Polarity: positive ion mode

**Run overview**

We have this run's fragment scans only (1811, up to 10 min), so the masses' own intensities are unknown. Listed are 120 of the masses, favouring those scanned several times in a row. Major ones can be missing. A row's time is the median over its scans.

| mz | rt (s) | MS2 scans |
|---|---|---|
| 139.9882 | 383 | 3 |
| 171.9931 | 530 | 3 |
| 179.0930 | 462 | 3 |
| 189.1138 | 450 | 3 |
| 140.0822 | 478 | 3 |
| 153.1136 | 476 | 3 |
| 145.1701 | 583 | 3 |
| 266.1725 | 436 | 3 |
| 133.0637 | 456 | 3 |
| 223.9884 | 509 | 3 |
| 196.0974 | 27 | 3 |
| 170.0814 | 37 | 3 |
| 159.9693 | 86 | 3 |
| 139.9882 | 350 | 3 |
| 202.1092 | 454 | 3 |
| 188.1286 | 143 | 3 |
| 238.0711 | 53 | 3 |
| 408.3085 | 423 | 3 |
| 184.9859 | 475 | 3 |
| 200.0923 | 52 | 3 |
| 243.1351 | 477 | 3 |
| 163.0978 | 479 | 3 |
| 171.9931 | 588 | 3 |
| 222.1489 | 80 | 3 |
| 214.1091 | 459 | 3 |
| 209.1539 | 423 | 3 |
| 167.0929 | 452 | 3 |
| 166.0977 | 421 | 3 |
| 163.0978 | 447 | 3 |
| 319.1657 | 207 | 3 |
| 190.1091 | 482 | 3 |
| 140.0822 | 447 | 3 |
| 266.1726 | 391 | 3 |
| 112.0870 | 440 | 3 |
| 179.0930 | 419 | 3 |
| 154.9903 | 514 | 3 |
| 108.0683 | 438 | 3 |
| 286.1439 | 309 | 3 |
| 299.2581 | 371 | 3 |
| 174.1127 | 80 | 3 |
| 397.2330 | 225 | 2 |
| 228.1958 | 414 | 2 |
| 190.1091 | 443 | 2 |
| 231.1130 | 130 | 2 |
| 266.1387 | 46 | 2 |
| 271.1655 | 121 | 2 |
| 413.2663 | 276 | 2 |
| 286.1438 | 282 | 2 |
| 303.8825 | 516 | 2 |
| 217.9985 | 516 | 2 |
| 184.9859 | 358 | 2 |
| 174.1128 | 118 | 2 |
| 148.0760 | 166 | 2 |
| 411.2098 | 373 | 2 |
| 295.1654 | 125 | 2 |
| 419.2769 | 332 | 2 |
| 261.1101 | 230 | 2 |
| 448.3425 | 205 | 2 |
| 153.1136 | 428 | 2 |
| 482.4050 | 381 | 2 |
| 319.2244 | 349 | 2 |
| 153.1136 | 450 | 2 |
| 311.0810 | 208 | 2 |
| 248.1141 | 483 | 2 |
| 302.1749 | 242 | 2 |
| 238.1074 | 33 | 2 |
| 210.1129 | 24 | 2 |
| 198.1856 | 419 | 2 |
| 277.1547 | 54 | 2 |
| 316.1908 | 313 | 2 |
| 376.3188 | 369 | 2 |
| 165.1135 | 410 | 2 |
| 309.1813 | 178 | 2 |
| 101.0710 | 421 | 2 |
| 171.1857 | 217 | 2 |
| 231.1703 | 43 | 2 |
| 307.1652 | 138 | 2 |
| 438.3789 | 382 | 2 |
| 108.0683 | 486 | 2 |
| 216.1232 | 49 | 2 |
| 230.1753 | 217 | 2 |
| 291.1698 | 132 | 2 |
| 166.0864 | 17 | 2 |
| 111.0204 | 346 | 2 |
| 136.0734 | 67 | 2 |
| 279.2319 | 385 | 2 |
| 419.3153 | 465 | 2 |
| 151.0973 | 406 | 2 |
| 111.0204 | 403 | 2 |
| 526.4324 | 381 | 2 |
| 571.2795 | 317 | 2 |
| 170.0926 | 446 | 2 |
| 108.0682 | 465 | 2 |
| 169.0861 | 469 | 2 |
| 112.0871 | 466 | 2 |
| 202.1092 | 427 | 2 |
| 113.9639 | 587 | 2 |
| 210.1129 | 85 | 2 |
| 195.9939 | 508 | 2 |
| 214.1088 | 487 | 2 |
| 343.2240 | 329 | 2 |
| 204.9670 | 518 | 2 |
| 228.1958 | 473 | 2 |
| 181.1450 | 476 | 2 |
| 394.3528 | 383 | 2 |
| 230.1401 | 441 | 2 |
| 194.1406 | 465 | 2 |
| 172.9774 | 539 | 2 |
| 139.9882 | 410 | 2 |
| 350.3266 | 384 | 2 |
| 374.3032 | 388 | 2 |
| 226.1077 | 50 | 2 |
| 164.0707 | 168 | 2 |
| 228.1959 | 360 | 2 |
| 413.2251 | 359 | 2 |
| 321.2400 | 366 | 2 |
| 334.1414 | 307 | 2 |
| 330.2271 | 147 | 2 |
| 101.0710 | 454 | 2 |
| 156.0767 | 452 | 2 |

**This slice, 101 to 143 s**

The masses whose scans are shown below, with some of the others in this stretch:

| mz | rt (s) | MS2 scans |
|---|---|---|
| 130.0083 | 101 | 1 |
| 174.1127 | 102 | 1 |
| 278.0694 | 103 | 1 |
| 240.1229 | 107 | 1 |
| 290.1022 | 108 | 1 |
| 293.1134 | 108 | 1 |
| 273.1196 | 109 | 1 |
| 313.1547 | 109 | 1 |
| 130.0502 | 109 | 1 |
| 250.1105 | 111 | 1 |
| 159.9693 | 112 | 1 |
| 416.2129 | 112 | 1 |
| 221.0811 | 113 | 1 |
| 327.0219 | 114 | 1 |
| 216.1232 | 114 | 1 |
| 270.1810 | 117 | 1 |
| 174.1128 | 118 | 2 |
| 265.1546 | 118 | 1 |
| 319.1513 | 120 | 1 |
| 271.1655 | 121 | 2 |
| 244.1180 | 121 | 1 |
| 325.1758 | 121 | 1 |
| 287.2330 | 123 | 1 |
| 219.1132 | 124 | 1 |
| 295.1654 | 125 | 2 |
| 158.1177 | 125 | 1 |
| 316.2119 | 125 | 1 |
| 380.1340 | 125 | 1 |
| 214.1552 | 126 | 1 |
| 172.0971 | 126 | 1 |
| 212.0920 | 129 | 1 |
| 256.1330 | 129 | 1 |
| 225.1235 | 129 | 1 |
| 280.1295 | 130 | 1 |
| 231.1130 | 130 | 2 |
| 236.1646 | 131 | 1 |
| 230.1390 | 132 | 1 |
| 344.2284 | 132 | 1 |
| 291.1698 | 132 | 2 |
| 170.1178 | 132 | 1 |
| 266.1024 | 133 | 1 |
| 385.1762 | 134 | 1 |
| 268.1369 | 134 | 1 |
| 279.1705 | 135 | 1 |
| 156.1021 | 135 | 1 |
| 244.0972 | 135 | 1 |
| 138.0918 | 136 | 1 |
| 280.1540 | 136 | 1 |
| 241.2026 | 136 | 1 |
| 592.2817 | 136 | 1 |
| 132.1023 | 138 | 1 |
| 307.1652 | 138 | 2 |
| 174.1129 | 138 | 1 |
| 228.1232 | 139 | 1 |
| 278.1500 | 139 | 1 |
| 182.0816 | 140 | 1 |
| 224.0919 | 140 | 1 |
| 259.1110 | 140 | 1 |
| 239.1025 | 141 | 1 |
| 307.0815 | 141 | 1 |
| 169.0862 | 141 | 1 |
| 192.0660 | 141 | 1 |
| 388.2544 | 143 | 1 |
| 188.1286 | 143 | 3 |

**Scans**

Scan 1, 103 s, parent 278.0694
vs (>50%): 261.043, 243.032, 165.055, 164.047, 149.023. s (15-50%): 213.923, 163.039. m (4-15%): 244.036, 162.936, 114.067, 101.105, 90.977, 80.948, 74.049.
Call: Ion C10H16NO6S+, likely [M+NH4]+ of C10H12O6S; structure open.
Fragment ions:
- m/z 149.023 C8H5O3+
- m/z 163.039 C9H7O3+
- m/z 164.047 C9H8O3+•
- m/z 165.055 C9H9O3+
- m/z 243.032 C10H11O5S+ (H2O + NH3 lost)
- m/z 261.043 C10H13O6S+ (NH3 lost)

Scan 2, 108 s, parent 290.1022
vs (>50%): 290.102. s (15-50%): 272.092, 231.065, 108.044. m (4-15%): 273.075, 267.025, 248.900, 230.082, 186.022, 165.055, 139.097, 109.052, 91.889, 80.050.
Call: Composition C15H16NO5+; not identified further.
Fragment ions:
- m/z 80.050 C5H6N+
- m/z 108.044 C6H6NO+
- m/z 109.052 C6H7NO+•
- m/z 165.055 C9H9O3+
- m/z 230.082 C13H12NO3+ (C2H4O2 lost)
- m/z 231.065 C13H11O4+ (C2H5NO lost)
- m/z 272.092 C15H14NO4+ (H2O lost)
- m/z 273.075 C15H13O5+ (NH3 lost)
- m/z 290.102 C15H16NO5+ precursor

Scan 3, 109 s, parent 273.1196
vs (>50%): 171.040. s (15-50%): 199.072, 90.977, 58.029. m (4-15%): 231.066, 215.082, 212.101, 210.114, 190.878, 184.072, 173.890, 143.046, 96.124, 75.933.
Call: Fragments with one fitting formula: 171.040 C6H7N2O4+, 143.046 C5H7N2O3+, 58.029 C2H4NO+. Formula: undetermined. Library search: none.

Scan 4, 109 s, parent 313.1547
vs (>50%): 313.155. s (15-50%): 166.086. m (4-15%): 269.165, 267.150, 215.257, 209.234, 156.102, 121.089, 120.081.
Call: Ion C18H21N2O3+, likely [M+H]+ of C18H20N2O3; structure open. Class: Carboxylic acids and derivatives.
Fragment ions:
- m/z 120.081 C8H10N+
- m/z 121.089 C8H11N+•
- m/z 156.102 C8H14NO2+
- m/z 166.086 C9H12NO2+
- m/z 267.150 C17H19N2O+ (CH2O2 lost)
- m/z 269.165 C17H21N2O+ (CO2 lost)
- m/z 313.155 C18H21N2O3+ precursor

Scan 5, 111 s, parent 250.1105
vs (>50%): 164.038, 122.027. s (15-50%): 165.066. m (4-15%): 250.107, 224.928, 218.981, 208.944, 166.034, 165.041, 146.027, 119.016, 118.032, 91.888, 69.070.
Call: Fragments with one fitting formula: 69.070 C5H9+. Tentative formulas, best first: C10H20NO4S+, score 0.41. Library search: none.

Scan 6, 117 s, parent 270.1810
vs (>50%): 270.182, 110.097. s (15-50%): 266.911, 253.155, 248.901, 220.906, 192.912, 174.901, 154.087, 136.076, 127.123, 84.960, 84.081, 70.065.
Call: Ion C13H24N3O3+, likely [M+H]+ of C13H23N3O3; structure open. Class: Carboxylic acids and derivatives. This scan alone may not settle the call.
Fragment ions:
- m/z 70.065 C4H8N+
- m/z 84.081 C5H10N+
- m/z 110.097 C7H12N+
- m/z 127.123 C7H15N2+
- m/z 136.076 C8H10NO+
- m/z 154.087 C8H12NO2+
- m/z 253.155 C13H21N2O3+ (NH3 lost)
- m/z 270.182 C13H24N3O3+ precursor

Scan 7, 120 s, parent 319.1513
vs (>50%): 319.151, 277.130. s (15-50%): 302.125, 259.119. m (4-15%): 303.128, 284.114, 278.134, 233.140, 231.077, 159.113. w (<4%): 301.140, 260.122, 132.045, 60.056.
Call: Tentative composition C14H19N6O3+.
Fragment ions:
- m/z 159.113 C7H15N2O2+
- m/z 231.077 C12H11N2O3+ (C2H8N4 lost)
- m/z 233.140 C12H17N4O+ (C2H2N2O2 lost)
- m/z 259.119 C13H15N4O2+ (CH4N2O lost)
- m/z 277.130 C13H17N4O3+ (CH2N2 lost)
- m/z 284.114 C14H14N5O2+ (H2O + NH3 lost)
- m/z 302.125 C14H16N5O3+ (NH3 lost)
- m/z 319.151 C14H19N6O3+ precursor

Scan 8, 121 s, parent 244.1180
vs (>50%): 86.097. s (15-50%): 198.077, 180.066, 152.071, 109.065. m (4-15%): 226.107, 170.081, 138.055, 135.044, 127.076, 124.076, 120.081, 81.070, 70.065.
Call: Ion C11H18NO5+, likely [M+H]+ of C11H17NO5; structure open.
Fragment ions:
- m/z 70.065 C4H8N+
- m/z 81.070 C6H9+
- m/z 86.097 C5H12N+
- m/z 109.065 C7H9O+
- m/z 120.081 C8H10N+
- m/z 124.076 C7H10NO+
- m/z 127.076 C7H11O2+
- m/z 135.044 C8H7O2+
- m/z 138.055 C7H8NO2+
- m/z 152.071 C8H10NO2+ (C3H8O3 lost)
- m/z 170.081 C8H12NO3+ (C3H6O2 lost)
- m/z 180.066 C9H10NO3+
- m/z 198.077 C9H12NO4+ (C2H6O lost)
- m/z 226.107 C11H16NO4+ (H2O lost)

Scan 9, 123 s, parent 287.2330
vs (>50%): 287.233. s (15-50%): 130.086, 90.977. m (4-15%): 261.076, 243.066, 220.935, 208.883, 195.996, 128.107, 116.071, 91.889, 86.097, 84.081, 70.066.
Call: Fragments with one fitting formula: 130.086 C6H12NO2+, 128.107 C7H14NO+, 116.071 C5H10NO2+, 86.097 C5H12N+, 84.081 C5H10N+, 70.066 C4H8N+. Formula: undetermined. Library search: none.

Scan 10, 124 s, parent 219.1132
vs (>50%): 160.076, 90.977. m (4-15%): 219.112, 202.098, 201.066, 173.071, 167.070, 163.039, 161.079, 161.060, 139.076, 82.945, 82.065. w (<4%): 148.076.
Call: Fragments with one fitting formula: 139.076 C8H11O2+, 82.065 C5H8N+. Formula: undetermined. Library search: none.

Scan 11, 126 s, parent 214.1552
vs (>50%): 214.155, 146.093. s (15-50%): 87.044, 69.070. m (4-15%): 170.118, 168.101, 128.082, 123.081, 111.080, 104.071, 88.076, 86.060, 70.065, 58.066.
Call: Ion C10H20N3O2+, likely [M+H]+ of C10H19N3O2; structure open.
Chance of each structure for C10H19N3O2 [M+H]+:
- N-(3-carboxypropyl)-N-(3-methyl-2-butenyl) guanidine, CC(C)=CCN(CCCC(=O)O)C(=N)N (0.19)
- CC(C)=CCNC(N)=NCCCC(=O)O (0.09)
- CC(C)=CCOC(=O)CCCN=C(N)N (in silico) (0.08)
- other (0.64)
Fragment ions:
- m/z 58.066 C3H8N+
- m/z 69.070 C5H9+
- m/z 70.065 C4H8N+
- m/z 86.060 C4H8NO+
- m/z 87.044 C4H7O2+
- m/z 88.076 C4H10NO+
- m/z 104.071 C4H10NO2+
- m/z 111.080 C7H11O+
- m/z 123.081 C8H11O+ (C2H9N3O lost)
- m/z 128.082 C5H10N3O+ (C5H10O lost)
- m/z 146.093 C5H12N3O2+ (C5H8 lost)
- m/z 168.101 C9H14NO2+ (CH6N2 lost)
- m/z 170.118 C9H16NO2+ (CH4N2 lost)
- m/z 214.155 C10H20N3O2+ precursor

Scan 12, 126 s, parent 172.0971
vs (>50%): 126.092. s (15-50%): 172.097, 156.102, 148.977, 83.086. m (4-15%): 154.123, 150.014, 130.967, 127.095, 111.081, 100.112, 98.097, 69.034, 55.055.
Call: Ion C8H14NO3+, likely [M+H]+ of C8H13NO3; structure open. Class: Carboxylic acids and derivatives.
Fragment ions:
- m/z 55.055 C4H7+
- m/z 69.034 C4H5O+
- m/z 83.086 C6H11+ (C2H3NO3 lost)
- m/z 98.097 C6H12N+ (C2H2O3 lost)
- m/z 100.112 C6H14N+ (C2O3 lost)
- m/z 111.081 C7H11O+ (CH3NO2 lost)
- m/z 126.092 C7H12NO+ (CH2O2 lost)
- m/z 172.097 C8H14NO3+ precursor

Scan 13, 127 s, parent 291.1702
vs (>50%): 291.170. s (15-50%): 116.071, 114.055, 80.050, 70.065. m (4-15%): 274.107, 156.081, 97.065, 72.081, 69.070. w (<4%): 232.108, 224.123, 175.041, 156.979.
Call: Ion C16H23N2O3+, likely [M]+ of C16H23N2O3; structure open. Class: Carboxylic acids and derivatives.
Chance of each structure for C16H23N2O3 [M]+:
- O=C(O)C1CCCN1C(=O)CCCCC[n+]1ccccc1 (in silico) (0.22)
- other (0.78)
Fragment ions:
- m/z 69.070 C5H9+
- m/z 70.065 C4H8N+
- m/z 72.081 C4H10N+
- m/z 80.050 C5H6N+
- m/z 97.065 C6H9O+
- m/z 114.055 C5H8NO2+
- m/z 116.071 C5H10NO2+
- m/z 156.081 C11H10N+
- m/z 291.170 C16H23N2O3+ precursor

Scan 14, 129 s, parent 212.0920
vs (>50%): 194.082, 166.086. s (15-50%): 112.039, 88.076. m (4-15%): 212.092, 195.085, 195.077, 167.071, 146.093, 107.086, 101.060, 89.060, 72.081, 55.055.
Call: Ion C10H14NO4+, likely [M+H]+ of C10H13NO4; structure open.
Fragment ions:
- m/z 55.055 C4H7+
- m/z 72.081 C4H10N+
- m/z 88.076 C4H10NO+
- m/z 89.060 C4H9O2+
- m/z 101.060 C5H9O2+
- m/z 107.086 C8H11+
- m/z 112.039 C5H6NO2+
- m/z 166.086 C9H12NO2+ (CH2O2 lost)
- m/z 167.071 C9H11O3+ (CH3NO lost)
- m/z 194.082 C10H12NO3+ (H2O lost)
- m/z 212.092 C10H14NO4+ precursor

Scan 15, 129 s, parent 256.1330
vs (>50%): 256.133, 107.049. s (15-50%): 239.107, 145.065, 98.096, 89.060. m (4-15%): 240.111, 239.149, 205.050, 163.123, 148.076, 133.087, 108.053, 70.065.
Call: Composition C16H18NO2+; not identified further.
Fragment ions:
- m/z 70.065 C4H8N+
- m/z 98.096 C6H12N+
- m/z 107.049 C7H7O+
- m/z 145.065 C10H9O+
- m/z 148.076 C9H10NO+
- m/z 239.107 C16H15O2+ (NH3 lost)
- m/z 256.133 C16H18NO2+ precursor

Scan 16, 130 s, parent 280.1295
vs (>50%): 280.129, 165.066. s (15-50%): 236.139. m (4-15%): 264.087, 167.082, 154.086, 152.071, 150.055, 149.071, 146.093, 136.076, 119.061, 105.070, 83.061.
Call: Ion C13H18N3O4+; neutral C13H17N3O4, RDBE 7; structure open.
Fragment ions:
- m/z 83.061 C4H7N2+
- m/z 105.070 C8H9+
- m/z 119.061 C7H7N2+
- m/z 136.076 C8H10NO+
- m/z 146.093 C5H12N3O2+
- m/z 149.071 C8H9N2O+
- m/z 150.055 C8H8NO2+
- m/z 152.071 C8H10NO2+
- m/z 154.086 C8H12NO2+
- m/z 165.066 C8H9N2O2+
- m/z 167.082 C8H11N2O2+
- m/z 236.139 C12H18N3O2+ (CO2 lost)
- m/z 280.129 C13H18N3O4+ precursor

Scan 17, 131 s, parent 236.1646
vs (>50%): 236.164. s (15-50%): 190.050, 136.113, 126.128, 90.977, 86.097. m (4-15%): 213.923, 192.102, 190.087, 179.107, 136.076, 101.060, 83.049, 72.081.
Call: Composition C14H22NO2+; not identified further.
Fragment ions:
- m/z 72.081 C4H10N+
- m/z 83.049 C5H7O+
- m/z 86.097 C5H12N+
- m/z 101.060 C5H9O2+
- m/z 126.128 C8H16N+
- m/z 136.076 C8H10NO+
- m/z 136.113 C9H14N+
- m/z 179.107 C11H15O2+ (C3H7N lost)
- m/z 192.102 C11H14NO2+ (C3H8 lost)
- m/z 236.164 C14H22NO2+ precursor

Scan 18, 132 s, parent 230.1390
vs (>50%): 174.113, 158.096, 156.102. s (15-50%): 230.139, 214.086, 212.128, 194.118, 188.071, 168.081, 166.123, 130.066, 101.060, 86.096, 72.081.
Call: Ion C11H20NO4+, likely [M+H]+ of C11H19NO4; structure open.
Fragment ions:
- m/z 72.081 C4H10N+
- m/z 86.096 C5H12N+
- m/z 101.060 C5H9O2+
- m/z 130.066 C9H8N+
- m/z 156.102 C8H14NO2+ (C3H6O2 lost)
- m/z 158.096 C11H12N+
- m/z 166.123 C10H16NO+ (CH2O2 + H2O lost)
- m/z 174.113 C8H16NO3+ (C3H4O lost)
- m/z 194.118 C11H16NO2+ (2 H2O lost)
- m/z 212.128 C11H18NO3+ (H2O lost)
- m/z 230.139 C11H20NO4+ precursor

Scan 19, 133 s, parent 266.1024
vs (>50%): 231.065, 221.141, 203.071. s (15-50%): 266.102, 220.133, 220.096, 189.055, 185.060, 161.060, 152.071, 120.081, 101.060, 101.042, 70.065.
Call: Ion C13H16NO5+, likely [M+H]+ of C13H15NO5; structure open.
Fragment ions:
- m/z 70.065 C4H8N+
- m/z 101.060 C5H9O2+
- m/z 120.081 C8H10N+
- m/z 152.071 C8H10NO2+
- m/z 161.060 C10H9O2+
- m/z 185.060 C12H9O2+
- m/z 189.055 C11H9O3+ (C2H7NO2 lost)
- m/z 203.071 C12H11O3+ (CH5NO2 lost)
- m/z 220.096 C12H14NO3+ (CH2O2 lost)
- m/z 231.065 C13H11O4+ (H2O + NH3 lost)
- m/z 266.102 C13H16NO5+ precursor

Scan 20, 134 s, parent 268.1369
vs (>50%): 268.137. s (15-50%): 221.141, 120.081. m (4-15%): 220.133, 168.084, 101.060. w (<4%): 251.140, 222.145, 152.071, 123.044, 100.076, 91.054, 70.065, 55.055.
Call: Neutral losses: CH4S to 220.133. Tentative formulas, best first: C14H22NO2S+, score 0.73. The first would be C14H21NO2S as [M+H]+. Under C14H22NO2S+: assigned product ions: 220.133 C13H18NO2+, 168.084 C9H14NS+, 152.071 C8H10NO2+, 123.044 C7H7O2+, 120.081 C8H10N+, 101.060 C5H9O2+, 100.076 C5H10NO+, 91.054 C7H7+, 70.065 C4H8N+, 55.055 C4H7+. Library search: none.

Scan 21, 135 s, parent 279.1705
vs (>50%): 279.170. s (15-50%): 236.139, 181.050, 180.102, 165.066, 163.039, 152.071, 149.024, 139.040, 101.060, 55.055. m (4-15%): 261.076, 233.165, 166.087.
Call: Composition C15H23N2O3+; not identified further.
Fragment ions:
- m/z 55.055 C4H7+
- m/z 101.060 C5H9O2+
- m/z 139.040 C7H7O3+
- m/z 149.024 C8H5O3+
- m/z 152.071 C8H10NO2+
- m/z 163.039 C9H7O3+
- m/z 165.066 C8H9N2O2+
- m/z 166.087 C9H12NO2+
- m/z 180.102 C10H14NO2+ (C5H9NO lost)
- m/z 233.165 C14H21N2O+ (CH2O2 lost)
- m/z 279.170 C15H23N2O3+ precursor

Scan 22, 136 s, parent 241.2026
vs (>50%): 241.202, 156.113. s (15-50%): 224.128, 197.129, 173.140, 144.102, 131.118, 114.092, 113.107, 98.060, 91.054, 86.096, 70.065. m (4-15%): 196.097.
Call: Ion C12H25N4O+, likely [M+H]+ of C12H24N4O; structure open. Class: Carboxylic acids and derivatives.
Chance of each structure for C12H24N4O [M+H]+:
- CC(=O)NCCCCNC(N)=NCC=C(C)C (0.53)
- CC(=O)NCCCCN(CC=C(C)C)C(=N)N (0.13)
- CC(=O)NCCCCN(C=NN)CC=C(C)C (0.03)
- other (0.31)
Fragment ions:
- m/z 70.065 C4H8N+
- m/z 86.096 C5H12N+
- m/z 91.054 C7H7+
- m/z 98.060 C5H8NO+
- m/z 113.107 C6H13N2+
- m/z 114.092 C6H12NO+
- m/z 131.118 C6H15N2O+
- m/z 156.113 C7H14N3O+ (C5H11N lost)
- m/z 173.140 C7H17N4O+ (C5H8 lost)
- m/z 241.202 C12H25N4O+ precursor

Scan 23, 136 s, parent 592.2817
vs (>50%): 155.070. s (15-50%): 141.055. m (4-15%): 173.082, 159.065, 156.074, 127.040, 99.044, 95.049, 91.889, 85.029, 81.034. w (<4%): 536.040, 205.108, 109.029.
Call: Ion C23H46NO16+, likely [M+NH4]+ of C23H42O16; structure open. Class: Organooxygen compounds.
Fragment ions:
- m/z 81.034 C5H5O+
- m/z 85.029 C4H5O2+
- m/z 95.049 C6H7O+
- m/z 99.044 C5H7O2+
- m/z 127.040 C6H7O3+
- m/z 141.055 C7H9O3+
- m/z 155.070 C8H11O3+
- m/z 159.065 C7H11O4+
- m/z 173.082 C8H13O4+

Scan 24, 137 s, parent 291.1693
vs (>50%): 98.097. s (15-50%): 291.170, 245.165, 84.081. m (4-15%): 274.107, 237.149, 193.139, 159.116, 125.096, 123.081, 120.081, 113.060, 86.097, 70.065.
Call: Tentative composition C16H23N2O3+. This scan alone may not settle the call.
Fragment ions:
- m/z 70.065 C4H8N+
- m/z 84.081 C5H10N+
- m/z 86.097 C5H12N+
- m/z 98.097 C6H12N+
- m/z 113.060 C6H9O2+
- m/z 120.081 C8H10N+
- m/z 123.081 C8H11O+
- m/z 125.096 C8H13O+
- m/z 159.116 C12H15+
- m/z 237.149 C14H21O3+ (C2H2N2 lost)
- m/z 245.165 C15H21N2O+ (CH2O2 lost)
- m/z 291.170 C16H23N2O3+ precursor

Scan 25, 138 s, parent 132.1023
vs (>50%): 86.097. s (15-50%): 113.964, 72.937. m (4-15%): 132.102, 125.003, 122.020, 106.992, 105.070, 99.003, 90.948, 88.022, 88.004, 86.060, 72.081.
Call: Ion C6H14NO2+, likely [M+H]+ of C6H13NO2; structure open. Class: Carboxylic acids and derivatives.
Chance of each structure for C6H13NO2 [M+H]+:
- Leucine, CC(C)CC(N)C(=O)O (0.14)
- Isoleucine, CCC(C)C(N)C(=O)O (0.12)
- Norleucine, CCCCC(N)C(=O)O (0.05)
- other (0.69)
Fragment ions:
- m/z 72.081 C4H10N+ (C2H4O2 lost)
- m/z 86.060 C4H8NO+ (C2H6O lost)
- m/z 86.097 C5H12N+ (CH2O2 lost)
- m/z 132.102 C6H14NO2+ precursor

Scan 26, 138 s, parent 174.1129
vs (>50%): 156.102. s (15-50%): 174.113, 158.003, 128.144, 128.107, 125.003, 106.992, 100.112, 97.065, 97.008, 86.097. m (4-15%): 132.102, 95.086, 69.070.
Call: Ion C8H16NO3+, likely [M+H]+ of C8H15NO3; structure open.
Chance of each structure for C8H15NO3 [M+H]+:
- N-acetyl-l-leucine, CC(=O)NC(CC(C)C)C(=O)O (0.08)
- acetyl (2S,3S)-2-amino-3-methylpentanoate, CCC(C)C(N)C(=O)OC(C)=O (0.04)
- N-Acetyl-allo-isoleucine, CCC(C)C(NC(C)=O)C(=O)O (0.04)
- N-acetyl-d-norleucine, CCCCC(NC(C)=O)C(=O)O (0.03)
- other (0.81)
Fragment ions:
- m/z 69.070 C5H9+
- m/z 86.097 C5H12N+ (C3H4O3 lost)
- m/z 95.086 C7H11+ (CH5NO3 lost)
- m/z 97.065 C6H9O+ (C2H7NO2 lost)
- m/z 100.112 C6H14N+ (C2H2O3 lost)
- m/z 128.107 C7H14NO+ (CH2O2 lost)
- m/z 132.102 C6H14NO2+ (C2H2O lost)
- m/z 156.102 C8H14NO2+ (H2O lost)
- m/z 174.113 C8H16NO3+ precursor

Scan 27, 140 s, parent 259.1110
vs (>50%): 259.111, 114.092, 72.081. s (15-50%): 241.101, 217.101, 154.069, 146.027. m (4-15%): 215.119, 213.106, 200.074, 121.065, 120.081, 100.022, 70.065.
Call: Ion C11H19N2O3S+, likely [M+H]+ of C11H18N2O3S; structure open.
Fragment ions:
- m/z 70.065 C4H8N+
- m/z 72.081 C4H10N+
- m/z 100.022 C4H6NS+
- m/z 114.092 C6H12NO+
- m/z 120.081 C8H10N+
- m/z 121.065 C8H9O+
- m/z 146.027 C5H8NO2S+
- m/z 154.069 C8H12NS+
- m/z 200.074 C9H14NO2S+ (C2H5NO lost)
- m/z 213.106 C10H17N2OS+ (CH2O2 lost)
- m/z 217.101 C9H17N2O2S+ (C2H2O lost)
- m/z 241.101 C11H17N2O2S+ (H2O lost)
- m/z 259.111 C11H19N2O3S+ precursor

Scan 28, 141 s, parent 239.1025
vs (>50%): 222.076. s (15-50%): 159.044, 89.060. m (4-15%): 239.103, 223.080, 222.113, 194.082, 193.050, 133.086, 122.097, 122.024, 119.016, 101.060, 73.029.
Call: Composition C11H15N2O4+; not identified further. This scan alone may not settle the call.
Fragment ions:
- m/z 73.029 C3H5O2+
- m/z 89.060 C4H9O2+
- m/z 101.060 C5H9O2+
- m/z 122.024 C6H4NO2+
- m/z 122.097 C8H12N+
- m/z 159.044 C10H7O2+
- m/z 193.050 C10H9O4+ (CH6N2 lost)
- m/z 194.082 C10H12NO3+ (CH3NO lost)
- m/z 222.076 C11H12NO4+ (NH3 lost)
- m/z 239.103 C11H15N2O4+ precursor

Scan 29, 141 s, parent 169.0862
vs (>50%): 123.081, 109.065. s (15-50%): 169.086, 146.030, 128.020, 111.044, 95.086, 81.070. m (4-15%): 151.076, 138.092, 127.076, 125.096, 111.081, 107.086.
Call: Ion C9H13O3+, likely [M+H]+ of C9H12O3; structure open.
Chance of each structure for C9H12O3 [M+H]+:
- 3-methyl-2-(3-oxobutyl)-2H-furan-5-one, CC(=O)CCC1OC(=O)C=C1C (0.13)
- 3,5-dimethyl-5-(2-oxopropyl)furan-2-one, CC(=O)CC1(C)C=C(C)C(=O)O1 (0.05)
- CC(=O)CCC1=C(C)COC1=O (in silico) (0.04)
- other (0.78)
Fragment ions:
- m/z 81.070 C6H9+ (C3H4O3 lost)
- m/z 95.086 C7H11+ (C2H2O3 lost)
- m/z 107.086 C8H11+ (CH2O3 lost)
- m/z 109.065 C7H9O+ (C2H4O2 lost)
- m/z 111.044 C6H7O2+ (C3H6O lost)
- m/z 111.081 C7H11O+ (C2H2O2 lost)
- m/z 123.081 C8H11O+ (CH2O2 lost)
- m/z 125.096 C8H13O+ (CO2 lost)
- m/z 127.076 C7H11O2+ (C2H2O lost)
- m/z 151.076 C9H11O2+ (H2O lost)
- m/z 169.086 C9H13O3+ precursor

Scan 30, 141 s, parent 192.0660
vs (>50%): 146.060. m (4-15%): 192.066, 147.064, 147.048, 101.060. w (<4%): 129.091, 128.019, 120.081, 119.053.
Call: Ion C10H10NO3+, likely [M+H]+ of C10H9NO3; structure open.
Chance of each structure for C10H9NO3 [M+H]+:
- (2-oxo-2,3-dihydro-1H-indol-3-yl)acetic acid, O=C(O)CC1C(O)=Nc2ccccc21 (0.22)
- 3-oxo-2,4-dihydro-1H-quinoline-2-carboxylic acid, O=C(O)C1Nc2ccccc2CC1=O (0.06)
- 2-oxo-1,2,3,4-tetrahydroquinoline-4-carboxylic acid, O=C(O)C1CC(O)=Nc2ccccc21 (0.03)
- 5-hydroxyindole-3-acetic acid, O=C(O)Cc1c[nH]c2ccc(O)cc12 (0.03)
- other (0.66)
Fragment ions:
- m/z 146.060 C9H8NO+ (CH2O2 lost)
- m/z 192.066 C10H10NO3+ precursor

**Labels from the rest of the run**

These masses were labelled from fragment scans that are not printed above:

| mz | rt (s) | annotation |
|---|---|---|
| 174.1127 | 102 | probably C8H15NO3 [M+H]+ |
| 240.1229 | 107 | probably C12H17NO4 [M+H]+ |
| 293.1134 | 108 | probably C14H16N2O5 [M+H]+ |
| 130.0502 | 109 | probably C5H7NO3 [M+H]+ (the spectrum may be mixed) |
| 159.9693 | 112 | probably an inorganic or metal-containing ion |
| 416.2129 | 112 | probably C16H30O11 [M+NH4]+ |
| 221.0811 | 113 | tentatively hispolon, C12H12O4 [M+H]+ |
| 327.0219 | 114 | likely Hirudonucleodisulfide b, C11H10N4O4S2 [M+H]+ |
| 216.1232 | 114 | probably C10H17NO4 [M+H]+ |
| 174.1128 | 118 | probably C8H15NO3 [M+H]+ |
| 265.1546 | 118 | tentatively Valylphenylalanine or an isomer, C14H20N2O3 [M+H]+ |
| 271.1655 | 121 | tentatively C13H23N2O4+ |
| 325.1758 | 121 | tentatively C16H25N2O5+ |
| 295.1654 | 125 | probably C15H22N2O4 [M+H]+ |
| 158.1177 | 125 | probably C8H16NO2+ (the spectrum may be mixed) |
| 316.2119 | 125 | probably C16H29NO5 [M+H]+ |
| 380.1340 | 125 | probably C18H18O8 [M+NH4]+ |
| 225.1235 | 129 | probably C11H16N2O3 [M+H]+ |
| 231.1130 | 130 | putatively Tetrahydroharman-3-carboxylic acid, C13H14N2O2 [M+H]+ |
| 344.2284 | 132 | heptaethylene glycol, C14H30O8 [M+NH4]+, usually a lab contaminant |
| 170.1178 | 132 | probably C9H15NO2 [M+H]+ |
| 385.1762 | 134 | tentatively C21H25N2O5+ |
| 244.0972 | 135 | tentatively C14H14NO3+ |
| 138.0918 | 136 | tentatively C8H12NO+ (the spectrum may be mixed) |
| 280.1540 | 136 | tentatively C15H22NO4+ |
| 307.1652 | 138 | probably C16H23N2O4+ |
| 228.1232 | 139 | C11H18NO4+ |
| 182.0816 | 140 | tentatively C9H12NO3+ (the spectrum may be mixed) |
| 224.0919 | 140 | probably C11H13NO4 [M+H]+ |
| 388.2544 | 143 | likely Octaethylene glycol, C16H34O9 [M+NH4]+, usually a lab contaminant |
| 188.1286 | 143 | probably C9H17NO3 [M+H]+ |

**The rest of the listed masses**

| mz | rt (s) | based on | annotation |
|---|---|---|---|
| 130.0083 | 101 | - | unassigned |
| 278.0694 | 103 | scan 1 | probably C10H12O6S [M+NH4]+ |
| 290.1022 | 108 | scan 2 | C15H16NO5+ |
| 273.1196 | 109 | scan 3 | unassigned |
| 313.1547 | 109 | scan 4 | probably C18H20N2O3 [M+H]+ |
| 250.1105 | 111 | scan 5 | unassigned |
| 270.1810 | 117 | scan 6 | probably C13H23N3O3 [M+H]+ |
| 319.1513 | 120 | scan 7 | tentatively C14H19N6O3+ |
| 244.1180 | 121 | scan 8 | probably C11H17NO5 [M+H]+ |
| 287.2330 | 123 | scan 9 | unassigned |
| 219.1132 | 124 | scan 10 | unassigned |
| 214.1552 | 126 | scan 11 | probably C10H19N3O2 [M+H]+ |
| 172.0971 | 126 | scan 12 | probably C8H13NO3 [M+H]+ |
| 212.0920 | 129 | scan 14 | probably C10H13NO4 [M+H]+ |
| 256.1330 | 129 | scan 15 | C16H18NO2+ |
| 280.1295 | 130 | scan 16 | C13H18N3O4+ |
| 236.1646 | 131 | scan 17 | C14H22NO2+ |
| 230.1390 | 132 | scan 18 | probably C11H19NO4 [M+H]+ |
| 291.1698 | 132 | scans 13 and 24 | probably C16H23N2O3 [M]+ |
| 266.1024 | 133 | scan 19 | probably C13H15NO5 [M+H]+ |
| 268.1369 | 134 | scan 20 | unassigned |
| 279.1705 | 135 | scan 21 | C15H23N2O3+ |
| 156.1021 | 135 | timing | probably [M+H-H2O]+ of the molecule that gives 174.1129 (C8H15NO3) |
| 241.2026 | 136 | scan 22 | probably C12H24N4O [M+H]+ |
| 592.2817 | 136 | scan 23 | probably C23H42O16 [M+NH4]+ |
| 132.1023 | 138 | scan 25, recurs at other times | probably C6H13NO2 [M+H]+ (perhaps background, or a peak's tail) |
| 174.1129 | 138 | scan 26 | probably C8H15NO3 [M+H]+ |
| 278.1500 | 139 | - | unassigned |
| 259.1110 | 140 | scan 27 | probably C11H18N2O3S [M+H]+ |
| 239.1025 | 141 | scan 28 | probably C11H15N2O4+ |
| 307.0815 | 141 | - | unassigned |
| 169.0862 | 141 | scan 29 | probably C9H12O3 [M+H]+ |
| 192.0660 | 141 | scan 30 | probably C10H9NO3 [M+H]+ |

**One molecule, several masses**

- At 138 s, 2 masses probably come from one molecule, C8H15NO3: 174.1129 [M+H]+ and 156.1021 [M+H-H2O]+.